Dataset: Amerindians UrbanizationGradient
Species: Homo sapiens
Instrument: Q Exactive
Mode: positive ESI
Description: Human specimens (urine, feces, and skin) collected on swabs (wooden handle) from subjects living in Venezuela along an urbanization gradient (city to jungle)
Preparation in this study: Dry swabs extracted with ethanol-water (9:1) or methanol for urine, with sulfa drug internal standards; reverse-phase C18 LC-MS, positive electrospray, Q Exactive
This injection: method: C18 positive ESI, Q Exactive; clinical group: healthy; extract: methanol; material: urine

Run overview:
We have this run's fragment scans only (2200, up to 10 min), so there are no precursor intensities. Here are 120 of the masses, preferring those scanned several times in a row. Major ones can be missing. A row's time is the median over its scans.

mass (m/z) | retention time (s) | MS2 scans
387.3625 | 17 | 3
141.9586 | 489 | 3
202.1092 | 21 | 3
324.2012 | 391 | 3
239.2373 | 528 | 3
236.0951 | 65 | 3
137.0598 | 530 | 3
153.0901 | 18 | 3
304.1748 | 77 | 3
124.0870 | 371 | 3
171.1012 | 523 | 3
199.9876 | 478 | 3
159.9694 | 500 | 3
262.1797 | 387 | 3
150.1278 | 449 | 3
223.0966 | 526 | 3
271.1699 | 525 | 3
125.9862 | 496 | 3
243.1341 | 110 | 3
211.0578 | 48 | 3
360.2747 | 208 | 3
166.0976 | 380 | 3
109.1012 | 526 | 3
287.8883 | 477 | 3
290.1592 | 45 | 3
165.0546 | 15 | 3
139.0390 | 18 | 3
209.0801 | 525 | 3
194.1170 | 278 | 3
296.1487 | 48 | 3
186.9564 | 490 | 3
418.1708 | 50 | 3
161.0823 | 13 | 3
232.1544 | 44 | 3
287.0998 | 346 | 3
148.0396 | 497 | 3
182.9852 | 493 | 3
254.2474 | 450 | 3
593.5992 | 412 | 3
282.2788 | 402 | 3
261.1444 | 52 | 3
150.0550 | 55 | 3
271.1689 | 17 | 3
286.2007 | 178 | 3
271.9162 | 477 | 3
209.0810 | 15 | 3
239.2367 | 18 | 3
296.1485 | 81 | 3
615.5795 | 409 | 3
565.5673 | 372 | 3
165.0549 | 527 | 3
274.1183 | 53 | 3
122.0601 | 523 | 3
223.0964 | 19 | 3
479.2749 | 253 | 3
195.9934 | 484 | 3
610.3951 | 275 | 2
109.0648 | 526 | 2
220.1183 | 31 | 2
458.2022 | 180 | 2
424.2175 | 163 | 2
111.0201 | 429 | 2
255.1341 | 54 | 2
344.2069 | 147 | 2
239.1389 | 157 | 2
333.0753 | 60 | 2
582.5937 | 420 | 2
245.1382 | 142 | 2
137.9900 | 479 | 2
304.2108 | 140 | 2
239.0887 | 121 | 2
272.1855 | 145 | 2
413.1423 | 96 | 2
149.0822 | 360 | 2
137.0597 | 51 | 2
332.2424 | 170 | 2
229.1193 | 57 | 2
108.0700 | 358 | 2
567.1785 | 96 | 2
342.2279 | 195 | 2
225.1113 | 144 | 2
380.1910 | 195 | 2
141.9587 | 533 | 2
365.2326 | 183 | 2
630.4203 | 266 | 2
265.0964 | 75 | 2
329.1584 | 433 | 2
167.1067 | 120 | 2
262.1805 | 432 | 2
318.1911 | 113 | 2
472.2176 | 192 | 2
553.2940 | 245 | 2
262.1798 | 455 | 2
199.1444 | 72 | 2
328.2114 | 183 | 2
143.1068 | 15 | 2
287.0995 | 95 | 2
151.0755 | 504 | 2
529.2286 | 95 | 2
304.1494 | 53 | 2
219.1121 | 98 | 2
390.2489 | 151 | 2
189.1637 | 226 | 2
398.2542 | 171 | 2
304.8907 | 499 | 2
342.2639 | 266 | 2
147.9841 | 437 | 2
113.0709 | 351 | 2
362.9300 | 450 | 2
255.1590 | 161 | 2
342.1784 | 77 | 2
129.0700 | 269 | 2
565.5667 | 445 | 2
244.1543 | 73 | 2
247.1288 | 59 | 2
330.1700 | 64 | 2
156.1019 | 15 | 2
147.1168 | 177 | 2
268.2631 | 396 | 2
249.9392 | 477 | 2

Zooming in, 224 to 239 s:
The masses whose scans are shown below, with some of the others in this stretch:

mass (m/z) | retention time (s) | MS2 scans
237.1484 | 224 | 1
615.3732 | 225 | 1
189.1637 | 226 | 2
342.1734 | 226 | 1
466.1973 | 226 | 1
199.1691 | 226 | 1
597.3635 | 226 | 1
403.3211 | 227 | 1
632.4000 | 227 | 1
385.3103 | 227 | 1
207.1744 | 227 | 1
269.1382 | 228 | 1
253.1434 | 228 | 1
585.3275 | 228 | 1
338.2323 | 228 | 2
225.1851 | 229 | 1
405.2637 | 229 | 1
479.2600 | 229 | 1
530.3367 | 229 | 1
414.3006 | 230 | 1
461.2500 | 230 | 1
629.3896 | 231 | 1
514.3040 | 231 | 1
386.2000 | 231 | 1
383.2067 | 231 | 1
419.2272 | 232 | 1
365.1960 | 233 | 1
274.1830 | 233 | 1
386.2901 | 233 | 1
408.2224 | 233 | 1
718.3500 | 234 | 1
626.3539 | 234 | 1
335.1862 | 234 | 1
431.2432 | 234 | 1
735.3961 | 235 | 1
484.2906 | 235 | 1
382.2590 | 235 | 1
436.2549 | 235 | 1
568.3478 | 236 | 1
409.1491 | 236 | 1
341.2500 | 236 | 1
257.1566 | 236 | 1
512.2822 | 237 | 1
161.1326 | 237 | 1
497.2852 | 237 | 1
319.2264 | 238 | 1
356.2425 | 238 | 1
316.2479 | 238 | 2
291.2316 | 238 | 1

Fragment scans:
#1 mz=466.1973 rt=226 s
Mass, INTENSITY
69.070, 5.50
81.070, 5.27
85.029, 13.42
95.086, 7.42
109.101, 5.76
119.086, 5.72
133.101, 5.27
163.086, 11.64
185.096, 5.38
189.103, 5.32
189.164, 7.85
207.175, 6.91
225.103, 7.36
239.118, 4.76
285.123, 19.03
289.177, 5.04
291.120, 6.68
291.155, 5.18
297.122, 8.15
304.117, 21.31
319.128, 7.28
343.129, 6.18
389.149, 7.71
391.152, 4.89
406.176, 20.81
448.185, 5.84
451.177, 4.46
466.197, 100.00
Tentative composition C25H28N3O6+. Confidence 0.57.
Assigned peaks: 466.197 precursor; 448.185 C25H26N3O5+ (loss of H2O); 406.176 C23H24N3O4+ (loss of C2H4O2); 389.149 C23H21N2O4+ (loss of C2H7NO2); 343.129 C18H19N2O5+ (loss of C7H9NO); 319.128 C16H19N2O5+ (loss of C9H9NO); 304.117 C16H18NO5+ (loss of C9H10N2O); 297.122 C17H17N2O3+ (loss of C8H11NO3); 291.120 C14H17N3O4+•; 285.123 C16H17N2O3+ (loss of C9H11NO3); 239.118 C15H15N2O+; 225.103 C14H13N2O+; 189.164 C14H21+; 189.103 C11H13N2O+; 185.096 C13H13O+; 163.086 C9H11N2O+; 133.101 C10H13+; 119.086 C9H11+; 109.101 C8H13+; 95.086 C7H11+; 85.029 C4H5O2+; 81.070 C6H9+; 69.070 C5H9+

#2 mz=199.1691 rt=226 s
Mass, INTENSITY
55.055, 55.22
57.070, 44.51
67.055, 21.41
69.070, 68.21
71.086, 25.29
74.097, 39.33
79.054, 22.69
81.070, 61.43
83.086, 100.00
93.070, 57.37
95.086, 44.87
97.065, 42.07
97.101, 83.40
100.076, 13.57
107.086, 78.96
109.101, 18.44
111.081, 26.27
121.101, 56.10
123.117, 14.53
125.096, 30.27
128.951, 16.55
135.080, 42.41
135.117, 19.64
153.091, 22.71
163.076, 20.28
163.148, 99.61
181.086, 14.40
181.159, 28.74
The ion is C12H23O2+. Confidence 1.00.
Assigned peaks: 181.159 C12H21O+ (loss of H2O); 163.148 C12H19+ (loss of 2 H2O); 135.117 C10H15+; 125.096 C8H13O+ (loss of C4H10O); 123.117 C9H15+ (loss of C3H8O2); 121.101 C9H13+; 111.081 C7H11O+ (loss of C5H12O); 109.101 C8H13+ (loss of C4H10O2); 107.086 C8H11+; 97.101 C7H13+ (loss of C5H10O2); 97.065 C6H9O+ (loss of C6H14O); 95.086 C7H11+ (loss of C5H12O2); 93.070 C7H9+; 83.086 C6H11+ (loss of C6H12O2); 81.070 C6H9+ (loss of C6H14O2); 79.054 C6H7+; 71.086 C5H11+ (loss of C7H12O2); 69.070 C5H9+ (loss of C7H14O2); 67.055 C5H7+ (loss of C7H16O2); 57.070 C4H9+ (loss of C8H14O2); 55.055 C4H7+ (loss of C8H16O2)

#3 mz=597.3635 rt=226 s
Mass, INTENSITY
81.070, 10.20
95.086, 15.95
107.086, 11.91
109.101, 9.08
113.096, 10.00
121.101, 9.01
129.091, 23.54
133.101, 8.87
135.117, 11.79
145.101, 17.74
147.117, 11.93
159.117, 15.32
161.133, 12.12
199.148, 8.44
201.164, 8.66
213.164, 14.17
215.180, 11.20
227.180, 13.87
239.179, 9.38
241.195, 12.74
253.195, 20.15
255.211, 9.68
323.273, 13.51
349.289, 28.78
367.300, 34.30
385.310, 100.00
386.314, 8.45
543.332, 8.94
The ion is C32H53O10+. Confidence 1.00. Likely class: Steroids and steroid derivatives.
Assigned peaks: 543.332 C32H47O7+ (loss of 3 H2O); 385.310 C26H41O2+; 367.300 C26H39O+; 323.273 C24H35+; 255.211 C19H27+; 253.195 C19H25+; 241.195 C18H25+; 239.179 C18H23+; 227.180 C17H23+; 215.180 C16H23+; 213.164 C16H21+; 201.164 C15H21+; 199.148 C15H19+; 161.133 C12H17+; 159.117 C12H15+; 147.117 C11H15+; 145.101 C11H13+; 135.117 C10H15+; 133.101 C10H13+; 129.091 C7H13O2+; 121.101 C9H13+; 113.096 C7H13O+; 109.101 C8H13+; 107.086 C8H11+; 95.086 C7H11+; 81.070 C6H9+

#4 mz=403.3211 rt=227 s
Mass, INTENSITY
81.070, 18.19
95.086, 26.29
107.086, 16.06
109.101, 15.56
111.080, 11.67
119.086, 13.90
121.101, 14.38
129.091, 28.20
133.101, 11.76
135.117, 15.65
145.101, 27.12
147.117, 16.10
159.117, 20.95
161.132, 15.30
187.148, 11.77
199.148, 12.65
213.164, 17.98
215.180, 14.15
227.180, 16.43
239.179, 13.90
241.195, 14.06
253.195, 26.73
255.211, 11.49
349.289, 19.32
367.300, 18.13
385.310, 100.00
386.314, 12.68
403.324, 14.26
The ion is C26H43O3+. Confidence 1.00. Likely class: Steroids and steroid derivatives. May be an in-source fragment.
Assigned peaks: 403.324 precursor; 385.310 C26H41O2+ (loss of H2O); 367.300 C26H39O+ (loss of 2 H2O); 349.289 C26H37+ (loss of 3 H2O); 255.211 C19H27+ (loss of C7H16O3); 241.195 C18H25+ (loss of C8H18O3); 227.180 C17H23+ (loss of C9H20O3); 215.180 C16H23+ (loss of C10H20O3); 213.164 C16H21+ (loss of C10H22O3); 199.148 C15H19+; 187.148 C14H19+; 161.132 C12H17+; 159.117 C12H15+; 147.117 C11H15+; 145.101 C11H13+; 135.117 C10H15+; 133.101 C10H13+; 129.091 C7H13O2+; 121.101 C9H13+; 119.086 C9H11+; 111.080 C7H11O+; 109.101 C8H13+; 107.086 C8H11+; 95.086 C7H11+; 81.070 C6H9+

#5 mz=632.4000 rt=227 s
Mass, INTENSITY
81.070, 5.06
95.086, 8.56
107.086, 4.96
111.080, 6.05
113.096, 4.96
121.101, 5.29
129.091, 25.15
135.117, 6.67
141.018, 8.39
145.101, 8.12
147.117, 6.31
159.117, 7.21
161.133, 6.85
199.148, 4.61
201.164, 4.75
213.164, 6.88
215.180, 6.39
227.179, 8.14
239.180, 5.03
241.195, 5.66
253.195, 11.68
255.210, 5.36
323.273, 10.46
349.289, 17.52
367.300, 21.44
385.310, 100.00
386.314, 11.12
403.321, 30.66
Likely formula C32H54O11 ([M+NH4]+, ion C32H58NO11+).

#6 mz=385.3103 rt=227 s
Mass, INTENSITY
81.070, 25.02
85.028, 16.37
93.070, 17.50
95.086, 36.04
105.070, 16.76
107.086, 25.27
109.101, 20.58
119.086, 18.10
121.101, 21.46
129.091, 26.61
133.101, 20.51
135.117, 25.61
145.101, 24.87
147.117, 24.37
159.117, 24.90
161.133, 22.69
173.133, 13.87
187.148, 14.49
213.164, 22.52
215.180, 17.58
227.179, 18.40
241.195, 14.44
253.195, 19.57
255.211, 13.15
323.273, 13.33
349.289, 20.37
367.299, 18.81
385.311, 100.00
The ion is C26H41O2+. Confidence 1.00. Likely class: Steroids and steroid derivatives. May be an in-source fragment.
Assigned peaks: 385.311 precursor; 367.299 C26H39O+ (loss of H2O); 349.289 C26H37+ (loss of 2 H2O); 323.273 C24H35+ (loss of C2H6O2); 255.211 C19H27+ (loss of C7H14O2); 253.195 C19H25+ (loss of C7H16O2); 241.195 C18H25+ (loss of C8H16O2); 227.179 C17H23+ (loss of C9H18O2); 215.180 C16H23+ (loss of C10H18O2); 213.164 C16H21+ (loss of C10H20O2); 187.148 C14H19+ (loss of C12H22O2); 173.133 C13H17+; 161.133 C12H17+; 159.117 C12H15+; 147.117 C11H15+; 145.101 C11H13+; 135.117 C10H15+; 133.101 C10H13+; 129.091 C7H13O2+; 121.101 C9H13+; 119.086 C9H11+; 109.101 C8H13+; 107.086 C8H11+; 105.070 C8H9+; 95.086 C7H11+; 93.070 C7H9+; 85.028 C4H5O2+; 81.070 C6H9+

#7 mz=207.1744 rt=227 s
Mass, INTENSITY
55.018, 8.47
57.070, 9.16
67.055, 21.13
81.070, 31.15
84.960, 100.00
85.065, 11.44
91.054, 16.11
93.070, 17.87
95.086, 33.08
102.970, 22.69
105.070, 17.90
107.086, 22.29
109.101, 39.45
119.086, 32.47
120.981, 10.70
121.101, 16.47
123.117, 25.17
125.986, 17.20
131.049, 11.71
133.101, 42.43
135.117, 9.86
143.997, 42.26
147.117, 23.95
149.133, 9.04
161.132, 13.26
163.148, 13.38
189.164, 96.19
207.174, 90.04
The ion is C14H23O+. Confidence 1.00.
Assigned peaks: 207.174 precursor; 189.164 C14H21+ (loss of H2O); 163.148 C12H19+ (loss of C2H4O); 161.132 C12H17+ (loss of C2H6O); 149.133 C11H17+ (loss of C3H6O); 147.117 C11H15+ (loss of C3H8O); 135.117 C10H15+ (loss of C4H8O); 133.101 C10H13+ (loss of C4H10O); 123.117 C9H15+ (loss of C5H8O); 121.101 C9H13+ (loss of C5H10O); 119.086 C9H11+ (loss of C5H12O); 109.101 C8H13+ (loss of C6H10O); 107.086 C8H11+ (loss of C6H12O); 105.070 C8H9+ (loss of C6H14O); 95.086 C7H11+ (loss of C7H12O); 93.070 C7H9+ (loss of C7H14O); 91.054 C7H7+ (loss of C7H16O); 85.065 C5H9O+ (loss of C9H14); 81.070 C6H9+ (loss of C8H14O); 67.055 C5H7+ (loss of C9H16O); 57.070 C4H9+ (loss of C10H14O); 55.018 C3H3O+ (loss of C11H20)

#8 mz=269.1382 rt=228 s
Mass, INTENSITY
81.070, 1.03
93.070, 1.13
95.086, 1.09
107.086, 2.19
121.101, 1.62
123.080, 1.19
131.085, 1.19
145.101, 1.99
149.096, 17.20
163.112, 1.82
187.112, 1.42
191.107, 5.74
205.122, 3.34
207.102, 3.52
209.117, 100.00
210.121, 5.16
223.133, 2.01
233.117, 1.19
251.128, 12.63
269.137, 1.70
Likely formula C14H20O5 ([M+H]+, ion C14H21O5+). Confidence 0.95.
Assigned peaks: 269.137 precursor; 251.128 C14H19O4+ (loss of H2O); 209.117 C12H17O3+ (loss of C2H4O2); 191.107 C12H15O2+ (loss of C2H6O3); 149.096 C10H13O+ (loss of C4H8O4)
Candidates for C14H20O5 [M+H]+, with the chance of each: 3,4-dimethyl-5-carboxyethyl-2-furanpentanoic acid, Cc1c(CCCCC(=O)O)oc(CCC(=O)O)c1C 45%; CCCCCc1oc(CCC(=O)O)c(C(=O)O)c1C 21%; 2-[3-(carboxymethyl)-5-hydroxy-1-adamantyl]acetic acid, O=C(O)CC12CC3CC(O)(C1)CC(CC(=O)O)(C3)C2 4%; CC1CCC2CC(=O)OC3OC4(C)CCC1C23OO4 3%; other 27%

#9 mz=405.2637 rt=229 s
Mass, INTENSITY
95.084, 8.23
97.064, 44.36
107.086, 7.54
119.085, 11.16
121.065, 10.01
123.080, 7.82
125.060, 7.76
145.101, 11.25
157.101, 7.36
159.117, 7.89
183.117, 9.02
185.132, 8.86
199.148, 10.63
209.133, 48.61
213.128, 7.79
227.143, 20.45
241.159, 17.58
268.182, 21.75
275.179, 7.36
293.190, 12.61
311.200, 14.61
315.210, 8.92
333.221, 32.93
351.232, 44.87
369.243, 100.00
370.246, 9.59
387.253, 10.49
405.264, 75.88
Tentatively 7alpha,12alpha-dihydroxy-3-oxochol-4-en-24-oate, CC(CCC(=O)O)C1CCC2C3C(O)CC4=CC(=O)CCC4(C)C3CC(O)C12C or a related isomer (C24H36O5, [M+H]+). Confidence 0.51. Likely class: Steroids and steroid derivatives.
Assigned peaks: 405.264 precursor; 387.253 C24H35O4+ (loss of H2O); 369.243 C24H33O3+ (loss of 2 H2O); 351.232 C24H31O2+ (loss of 3 H2O); 333.221 C24H29O+; 315.210 C24H27+; 311.200 C21H27O2+; 293.190 C21H25O+; 275.179 C21H23+; 268.182 C19H24O+•; 241.159 C17H21O+ (loss of C7H16O4); 227.143 C16H19O+ (loss of C8H18O4); 213.128 C15H17O+ (loss of C9H20O4); 209.133 C16H17+; 199.148 C15H19+; 185.132 C14H17+; 183.117 C14H15+; 159.117 C12H15+; 157.101 C12H13+; 145.101 C11H13+; 125.060 C7H9O2+; 123.080 C8H11O+; 121.065 C8H9O+; 119.085 C9H11+; 107.086 C8H11+
Candidates for C24H36O5 [M+H]+, with the chance of each: 7alpha,12alpha-dihydroxy-3-oxochol-4-en-24-oate, CC(CCC(=O)O)C1CCC2C3C(O)CC4=CC(=O)CCC4(C)C3CC(O)C12C 36%; 3alpha,12alpha-Dihydroxy-6-oxo-5beta-chol-7-en-24-oic Acid, CC(CCC(=O)O)C1CCC2C3=CC(=O)C4CC(O)CCC4(C)C3CC(O)C21C 12%; other 52%

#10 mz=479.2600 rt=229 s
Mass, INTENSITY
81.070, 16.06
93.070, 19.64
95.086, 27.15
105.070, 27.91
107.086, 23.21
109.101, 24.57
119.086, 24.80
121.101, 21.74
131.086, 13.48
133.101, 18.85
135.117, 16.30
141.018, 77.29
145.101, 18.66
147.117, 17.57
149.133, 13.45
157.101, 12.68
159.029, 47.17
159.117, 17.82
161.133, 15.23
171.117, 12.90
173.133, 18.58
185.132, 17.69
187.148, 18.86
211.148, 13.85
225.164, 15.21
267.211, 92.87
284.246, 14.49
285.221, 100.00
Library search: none. Formula: undetermined. Low-mass fragments fit 173.133 C13H17+, 171.117 C13H15+, 161.133 C12H17+, 159.117 C12H15+, 157.101 C12H13+, 149.133 C11H17+, 147.117 C11H15+, 145.101 C11H13+, 135.117 C10H15+, 133.101 C10H13+, 131.086 C10H11+, 121.101 C9H13+, 119.086 C9H11+, 109.101 C8H13+, 107.086 C8H11+, 105.070 C8H9+, 95.086 C7H11+, 93.070 C7H9+, 81.070 C6H9+.

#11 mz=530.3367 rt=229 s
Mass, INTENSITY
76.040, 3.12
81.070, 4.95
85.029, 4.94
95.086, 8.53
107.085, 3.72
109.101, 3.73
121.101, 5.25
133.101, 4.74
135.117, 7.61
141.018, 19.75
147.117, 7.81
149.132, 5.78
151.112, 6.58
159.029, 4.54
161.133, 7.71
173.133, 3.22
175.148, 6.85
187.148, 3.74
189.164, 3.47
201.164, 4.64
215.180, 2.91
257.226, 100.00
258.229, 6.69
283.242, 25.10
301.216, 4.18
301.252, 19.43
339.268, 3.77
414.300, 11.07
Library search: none. Formula: undetermined. Low-mass fragments fit 161.133 C12H17+, 151.112 C10H15O+, 149.132 C11H17+, 147.117 C11H15+, 135.117 C10H15+, 121.101 C9H13+, 95.086 C7H11+.

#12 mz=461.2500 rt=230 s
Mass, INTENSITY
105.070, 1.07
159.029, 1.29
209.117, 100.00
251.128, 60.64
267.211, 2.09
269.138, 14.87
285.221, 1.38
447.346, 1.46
Tentative composition C24H38NaO7+. Another ion of the same compound would help confirm this. Confidence 0.51.
Assigned peaks: 269.138 C14H21O5+ (loss of C10H17NaO2); 251.128 C14H19O4+; 209.117 C12H17O3+

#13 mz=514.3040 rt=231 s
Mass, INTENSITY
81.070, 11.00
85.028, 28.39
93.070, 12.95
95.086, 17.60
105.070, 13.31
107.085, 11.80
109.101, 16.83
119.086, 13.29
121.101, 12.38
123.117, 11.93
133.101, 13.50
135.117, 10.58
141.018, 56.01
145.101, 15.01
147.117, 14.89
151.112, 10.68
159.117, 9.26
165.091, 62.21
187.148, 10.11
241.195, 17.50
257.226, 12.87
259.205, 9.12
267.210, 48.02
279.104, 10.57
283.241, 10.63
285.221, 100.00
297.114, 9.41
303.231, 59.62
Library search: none. Candidate ion formulas, none certain: C23H48NO9S+, score 0.14. Low-mass fragments fit 159.117 C12H15+, 147.117 C11H15+, 145.101 C11H13+, 135.117 C10H15+, 133.101 C10H13+, 123.117 C9H15+, 121.101 C9H13+, 119.086 C9H11+, 109.101 C8H13+, 107.085 C8H11+, 105.070 C8H9+, 95.086 C7H11+, 93.070 C7H9+, 85.028 C4H5O2+, 81.070 C6H9+.

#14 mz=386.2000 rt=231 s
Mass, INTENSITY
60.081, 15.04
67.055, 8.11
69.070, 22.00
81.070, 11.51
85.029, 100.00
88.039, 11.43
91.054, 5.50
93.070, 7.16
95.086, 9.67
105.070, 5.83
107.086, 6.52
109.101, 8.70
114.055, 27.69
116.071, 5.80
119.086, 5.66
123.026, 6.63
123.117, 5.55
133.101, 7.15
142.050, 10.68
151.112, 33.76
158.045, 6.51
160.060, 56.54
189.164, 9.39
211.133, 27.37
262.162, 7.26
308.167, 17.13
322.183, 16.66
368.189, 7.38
Tentative composition C19H32NO5S+. Confidence 0.81.
Assigned peaks: 368.189 C19H30NO4S+ (loss of H2O); 322.183 C18H28NO2S+ (loss of CH2O2 + H2O); 308.167 C17H26NO2S+ (loss of C2H6O3); 262.162 C16H24NS+ (loss of C3H8O5); 211.133 C12H19O3+ (loss of C7H13NO2S); 189.164 C14H21+ (loss of C5H11NO5S); 160.060 C6H10NO4+; 158.045 C6H8NO4+; 151.112 C10H15O+; 142.050 C6H8NO3+; 133.101 C10H13+; 123.117 C9H15+; 123.026 C7H7S+; 119.086 C9H11+; 116.071 C5H10NO2+; 114.055 C5H8NO2+; 109.101 C8H13+; 107.086 C8H11+; 105.070 C8H9+; 95.086 C7H11+; 93.070 C7H9+; 91.054 C7H7+; 88.039 C3H6NO2+; 85.029 C4H5O2+; 81.070 C6H9+; 69.070 C5H9+; 67.055 C5H7+; 60.081 C3H10N+

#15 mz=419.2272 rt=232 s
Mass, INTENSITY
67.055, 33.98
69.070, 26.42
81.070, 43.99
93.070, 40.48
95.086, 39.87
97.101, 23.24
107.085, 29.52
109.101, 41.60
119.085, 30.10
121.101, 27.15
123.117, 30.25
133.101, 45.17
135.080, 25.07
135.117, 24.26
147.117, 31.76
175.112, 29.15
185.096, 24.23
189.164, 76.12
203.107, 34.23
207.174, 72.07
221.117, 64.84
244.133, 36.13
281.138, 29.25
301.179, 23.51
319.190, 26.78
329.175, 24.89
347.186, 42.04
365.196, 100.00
Tentative composition C20H35O9+. Confidence 0.50.
Assigned peaks: 365.196 C20H29O6+ (loss of 3 H2O); 347.186 C20H27O5+; 329.175 C20H25O4+; 319.190 C19H27O4+; 301.179 C19H25O3+; 221.117 C13H17O3+; 207.174 C14H23O+; 203.107 C13H15O2+; 189.164 C14H21+; 185.096 C13H13O+; 175.112 C12H15O+; 147.117 C11H15+; 135.117 C10H15+; 135.080 C9H11O+; 133.101 C10H13+; 123.117 C9H15+; 121.101 C9H13+; 119.085 C9H11+; 109.101 C8H13+; 107.085 C8H11+; 97.101 C7H13+; 95.086 C7H11+; 93.070 C7H9+; 81.070 C6H9+; 69.070 C5H9+; 67.055 C5H7+

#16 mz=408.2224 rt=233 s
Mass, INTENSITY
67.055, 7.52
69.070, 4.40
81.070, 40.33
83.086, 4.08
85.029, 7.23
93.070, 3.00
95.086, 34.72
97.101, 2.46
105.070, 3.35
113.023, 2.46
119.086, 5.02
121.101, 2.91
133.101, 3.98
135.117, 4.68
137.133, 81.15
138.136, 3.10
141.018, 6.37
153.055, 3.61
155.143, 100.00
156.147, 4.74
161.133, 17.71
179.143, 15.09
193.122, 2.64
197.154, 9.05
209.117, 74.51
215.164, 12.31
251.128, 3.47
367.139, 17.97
Likely formula C18H30O9 ([M+NH4]+, ion C18H34NO9+). Confidence 0.79.
Assigned peaks: 215.164 C12H23O3+ (loss of C6H11NO6); 209.117 C12H17O3+; 197.154 C12H21O2+; 179.143 C12H19O+; 161.133 C12H17+; 155.143 C10H19O+; 141.018 C6H5O4+; 137.133 C10H17+; 135.117 C10H15+; 119.086 C9H11+; 95.086 C7H11+; 85.029 C4H5O2+; 83.086 C6H11+; 81.070 C6H9+; 69.070 C5H9+; 67.055 C5H7+

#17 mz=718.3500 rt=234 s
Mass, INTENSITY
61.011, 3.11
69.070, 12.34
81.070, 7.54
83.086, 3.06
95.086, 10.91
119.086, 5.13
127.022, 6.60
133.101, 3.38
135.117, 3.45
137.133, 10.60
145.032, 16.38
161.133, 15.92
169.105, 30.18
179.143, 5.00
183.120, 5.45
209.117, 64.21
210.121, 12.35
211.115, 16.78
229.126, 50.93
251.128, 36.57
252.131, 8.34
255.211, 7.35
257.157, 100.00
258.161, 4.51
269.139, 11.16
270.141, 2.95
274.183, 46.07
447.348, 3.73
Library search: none. Formula: undetermined. Low-mass fragments fit 161.133 C12H17+, 137.133 C10H17+, 119.086 C9H11+, 95.086 C7H11+, 81.070 C6H9+, 69.070 C5H9+.

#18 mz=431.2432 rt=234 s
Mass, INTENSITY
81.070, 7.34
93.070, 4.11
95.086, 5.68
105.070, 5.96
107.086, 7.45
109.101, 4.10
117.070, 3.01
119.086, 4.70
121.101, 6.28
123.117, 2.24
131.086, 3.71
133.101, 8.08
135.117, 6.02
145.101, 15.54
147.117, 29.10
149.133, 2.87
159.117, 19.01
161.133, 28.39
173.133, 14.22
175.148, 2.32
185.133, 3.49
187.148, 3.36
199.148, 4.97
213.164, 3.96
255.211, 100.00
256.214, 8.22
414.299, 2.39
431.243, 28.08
Likely Androsterone glucuronide, CC12CCC3C(CCC4CC(OC5OC(C(=O)O)C(O)C(O)C5O)CCC43C)C1CCC2=O or a close isomer (C25H38O8, [M+H-2H2O]+). Confidence 0.82. Likely class: Steroids and steroid derivatives.
Assigned peaks: 431.243 precursor; 255.211 C19H27+ (loss of C6H8O6); 199.148 C15H19+; 173.133 C13H17+; 161.133 C12H17+; 159.117 C12H15+; 147.117 C11H15+; 145.101 C11H13+; 135.117 C10H15+; 133.101 C10H13+; 121.101 C9H13+; 119.086 C9H11+; 109.101 C8H13+; 107.086 C8H11+; 105.070 C8H9+; 95.086 C7H11+; 93.070 C7H9+; 81.070 C6H9+

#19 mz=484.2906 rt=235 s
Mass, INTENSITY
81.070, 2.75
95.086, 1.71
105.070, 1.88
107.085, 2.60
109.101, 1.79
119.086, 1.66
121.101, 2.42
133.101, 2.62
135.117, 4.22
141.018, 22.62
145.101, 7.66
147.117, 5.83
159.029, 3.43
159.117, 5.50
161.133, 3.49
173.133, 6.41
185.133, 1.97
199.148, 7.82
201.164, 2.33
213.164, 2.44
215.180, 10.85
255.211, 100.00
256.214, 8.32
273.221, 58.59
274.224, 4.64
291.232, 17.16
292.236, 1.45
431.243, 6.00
Comes out with scan 18, and the two masses fit one molecule, C25H38O8, as [M+H-2H2O]+ there and [M+NH4]+ here. Likely Androsterone glucuronide, CC12CCC3C(CCC4CC(OC5OC(C(=O)O)C(O)C(O)C5O)CCC43C)C1CCC2=O or a close isomer (C25H38O8, [M+NH4]+). Confidence 0.75. Likely class: Steroids and steroid derivatives.
Assigned peaks: 431.243 C25H35O6+ (loss of 2 H2O + NH3); 291.232 C19H31O2+ (loss of C6H11NO6); 273.221 C19H29O+; 255.211 C19H27+; 215.180 C16H23+; 199.148 C15H19+; 173.133 C13H17+; 159.117 C12H15+; 147.117 C11H15+; 145.101 C11H13+; 141.018 C6H5O4+; 135.117 C10H15+

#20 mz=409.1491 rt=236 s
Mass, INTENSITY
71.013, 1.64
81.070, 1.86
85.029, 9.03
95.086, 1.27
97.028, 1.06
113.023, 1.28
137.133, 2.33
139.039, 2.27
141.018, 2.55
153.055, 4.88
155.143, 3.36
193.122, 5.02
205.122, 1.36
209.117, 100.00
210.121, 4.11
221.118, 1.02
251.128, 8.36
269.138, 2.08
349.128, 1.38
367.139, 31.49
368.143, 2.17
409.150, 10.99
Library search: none. Candidate ion formulas, none certain: C20H25O9+, score 0.82. The first would be C20H24O9 as [M+H]+. Under C20H25O9+: assigned ions: 367.139 C18H23O8+, 251.128 C14H19O4+, 209.117 C12H17O3+, 193.122 C12H17O2+, 153.055 C8H9O3+, 85.029 C4H5O2+. Neutral losses: C2H2O to 367.139.

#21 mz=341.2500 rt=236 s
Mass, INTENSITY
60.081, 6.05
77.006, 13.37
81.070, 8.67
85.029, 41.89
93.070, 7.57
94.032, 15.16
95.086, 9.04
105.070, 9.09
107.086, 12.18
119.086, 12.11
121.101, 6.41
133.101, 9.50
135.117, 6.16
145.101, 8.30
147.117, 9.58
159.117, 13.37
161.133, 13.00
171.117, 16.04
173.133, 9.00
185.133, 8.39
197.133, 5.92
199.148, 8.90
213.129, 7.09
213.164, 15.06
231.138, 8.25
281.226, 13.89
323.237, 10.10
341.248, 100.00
Tentative composition C23H33O2+. Confidence 0.74.
Assigned peaks: 341.248 precursor; 323.237 C23H31O+ (loss of H2O); 281.226 C21H29+ (loss of C2H4O2); 231.138 C15H19O2+ (loss of C8H14); 213.164 C16H21+ (loss of C7H12O2); 213.129 C15H17O+ (loss of C8H16O); 199.148 C15H19+ (loss of C8H14O2); 197.133 C15H17+ (loss of C8H16O2); 185.133 C14H17+ (loss of C9H16O2); 173.133 C13H17+ (loss of C10H16O2); 171.117 C13H15+ (loss of C10H18O2); 161.133 C12H17+ (loss of C11H16O2); 159.117 C12H15+ (loss of C11H18O2); 147.117 C11H15+ (loss of C12H18O2); 145.101 C11H13+ (loss of C12H20O2); 135.117 C10H15+; 133.101 C10H13+; 121.101 C9H13+; 119.086 C9H11+; 107.086 C8H11+; 105.070 C8H9+; 95.086 C7H11+; 93.070 C7H9+; 85.029 C4H5O2+; 81.070 C6H9+

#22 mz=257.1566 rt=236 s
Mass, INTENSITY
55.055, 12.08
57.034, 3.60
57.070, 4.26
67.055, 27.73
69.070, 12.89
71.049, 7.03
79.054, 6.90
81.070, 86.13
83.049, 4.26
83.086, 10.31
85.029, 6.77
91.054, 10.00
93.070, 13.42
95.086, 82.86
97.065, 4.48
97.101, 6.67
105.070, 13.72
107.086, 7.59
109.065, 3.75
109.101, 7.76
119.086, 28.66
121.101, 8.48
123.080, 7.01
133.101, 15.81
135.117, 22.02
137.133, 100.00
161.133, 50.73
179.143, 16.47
Tentative composition C14H25O2S+. Confidence 0.70.
Assigned peaks: 179.143 C12H19O+ (loss of C2H6OS); 161.133 C12H17+; 137.133 C10H17+ (loss of C4H8O2S); 135.117 C10H15+ (loss of C4H10O2S); 133.101 C10H13+; 123.080 C8H11O+ (loss of C6H14OS); 121.101 C9H13+ (loss of C5H12O2S); 119.086 C9H11+; 109.101 C8H13+ (loss of C6H12O2S); 107.086 C8H11+ (loss of C6H14O2S); 105.070 C8H9+; 97.101 C7H13+ (loss of C7H12O2S); 97.065 C6H9O+ (loss of C8H16OS); 95.086 C7H11+ (loss of C7H14O2S); 93.070 C7H9+ (loss of C7H16O2S); 91.054 C7H7+; 85.029 C4H5O2+ (loss of C10H20S); 83.086 C6H11+ (loss of C8H14O2S); 83.049 C5H7O+ (loss of C9H18OS); 81.070 C6H9+ (loss of C8H16O2S); 79.054 C6H7+ (loss of C8H18O2S); 71.049 C4H7O+ (loss of C10H18OS); 69.070 C5H9+ (loss of C9H16O2S); 67.055 C5H7+ (loss of C9H18O2S); 57.070 C4H9+; 55.055 C4H7+

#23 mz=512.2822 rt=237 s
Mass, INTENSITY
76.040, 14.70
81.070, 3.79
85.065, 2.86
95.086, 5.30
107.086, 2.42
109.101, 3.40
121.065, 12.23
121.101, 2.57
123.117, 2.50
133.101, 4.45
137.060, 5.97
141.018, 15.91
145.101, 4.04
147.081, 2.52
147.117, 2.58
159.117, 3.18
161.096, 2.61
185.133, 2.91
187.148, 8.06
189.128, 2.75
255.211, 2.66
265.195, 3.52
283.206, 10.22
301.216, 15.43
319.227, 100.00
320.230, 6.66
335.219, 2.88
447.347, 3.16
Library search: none. Formula: undetermined. Low-mass fragments fit 95.086 C7H11+, 76.040 C2H6NO2+.

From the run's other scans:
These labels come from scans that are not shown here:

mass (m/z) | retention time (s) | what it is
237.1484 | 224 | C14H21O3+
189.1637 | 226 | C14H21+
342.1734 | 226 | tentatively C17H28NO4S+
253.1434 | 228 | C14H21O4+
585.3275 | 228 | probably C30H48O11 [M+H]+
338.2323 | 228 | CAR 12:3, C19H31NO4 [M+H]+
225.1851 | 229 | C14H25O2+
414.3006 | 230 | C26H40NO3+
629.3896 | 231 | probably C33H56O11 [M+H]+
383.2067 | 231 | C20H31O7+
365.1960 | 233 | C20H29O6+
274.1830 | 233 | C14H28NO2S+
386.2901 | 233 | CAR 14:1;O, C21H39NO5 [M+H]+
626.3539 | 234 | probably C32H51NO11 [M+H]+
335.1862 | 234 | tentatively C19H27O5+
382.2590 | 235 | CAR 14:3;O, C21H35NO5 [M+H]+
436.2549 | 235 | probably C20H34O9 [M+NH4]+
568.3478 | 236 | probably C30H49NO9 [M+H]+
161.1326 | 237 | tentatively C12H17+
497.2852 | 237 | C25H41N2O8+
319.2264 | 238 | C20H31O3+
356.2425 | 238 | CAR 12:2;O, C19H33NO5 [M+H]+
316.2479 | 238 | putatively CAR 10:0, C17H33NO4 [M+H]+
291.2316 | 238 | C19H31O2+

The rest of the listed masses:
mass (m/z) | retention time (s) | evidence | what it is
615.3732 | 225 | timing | probably [M+H]+ of the molecule that gives 632.4000 (C32H54O11)
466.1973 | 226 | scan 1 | tentatively C25H28N3O6+
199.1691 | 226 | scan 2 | C12H23O2+
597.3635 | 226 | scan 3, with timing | probably [M+H-H2O]+ of the molecule that gives 632.4000 (C32H54O11)
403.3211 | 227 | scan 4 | C26H43O3+
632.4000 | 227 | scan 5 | probably C32H54O11 [M+NH4]+
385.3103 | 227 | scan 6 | C26H41O2+
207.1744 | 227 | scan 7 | C14H23O+
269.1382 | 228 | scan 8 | probably C14H20O5 [M+H]+
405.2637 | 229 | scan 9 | tentatively 7alpha,12alpha-dihydroxy-3-oxochol-4-en-24-oate or an isomer, C24H36O5 [M+H]+
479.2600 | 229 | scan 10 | not assigned
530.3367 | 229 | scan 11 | not assigned
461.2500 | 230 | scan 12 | tentatively C24H38NaO7+
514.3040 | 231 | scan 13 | not assigned
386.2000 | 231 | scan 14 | tentatively C19H32NO5S+
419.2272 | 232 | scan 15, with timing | probably [M+H]+ of the molecule that gives 436.2549 (C20H34O9)
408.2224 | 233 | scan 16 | probably C18H30O9 [M+NH4]+
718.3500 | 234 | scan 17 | not assigned
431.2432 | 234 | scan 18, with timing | probably [M+H-2H2O]+ of the molecule that gives 484.2906 (likely Androsterone glucuronide or an isomer)
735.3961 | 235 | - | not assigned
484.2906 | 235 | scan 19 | likely Androsterone glucuronide or an isomer, C25H38O8 [M+NH4]+
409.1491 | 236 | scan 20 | not assigned
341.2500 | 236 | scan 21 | tentatively C23H33O2+
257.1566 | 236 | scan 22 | tentatively C14H25O2S+
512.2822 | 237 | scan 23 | not assigned

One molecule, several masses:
- At 227 s, 3 masses probably come from one molecule, C32H54O11: 632.4000 [M+NH4]+, 615.3732 [M+H]+ and 597.3635 [M+H-H2O]+.
- At 235 s, 2 masses probably come from one molecule, likely Androsterone glucuronide or an isomer (C25H38O8): 484.2906 [M+NH4]+ and 431.2432 [M+H-2H2O]+.
- At 235 s, 2 masses probably come from one molecule, C20H34O9: 436.2549 [M+NH4]+ and 419.2272 [M+H]+.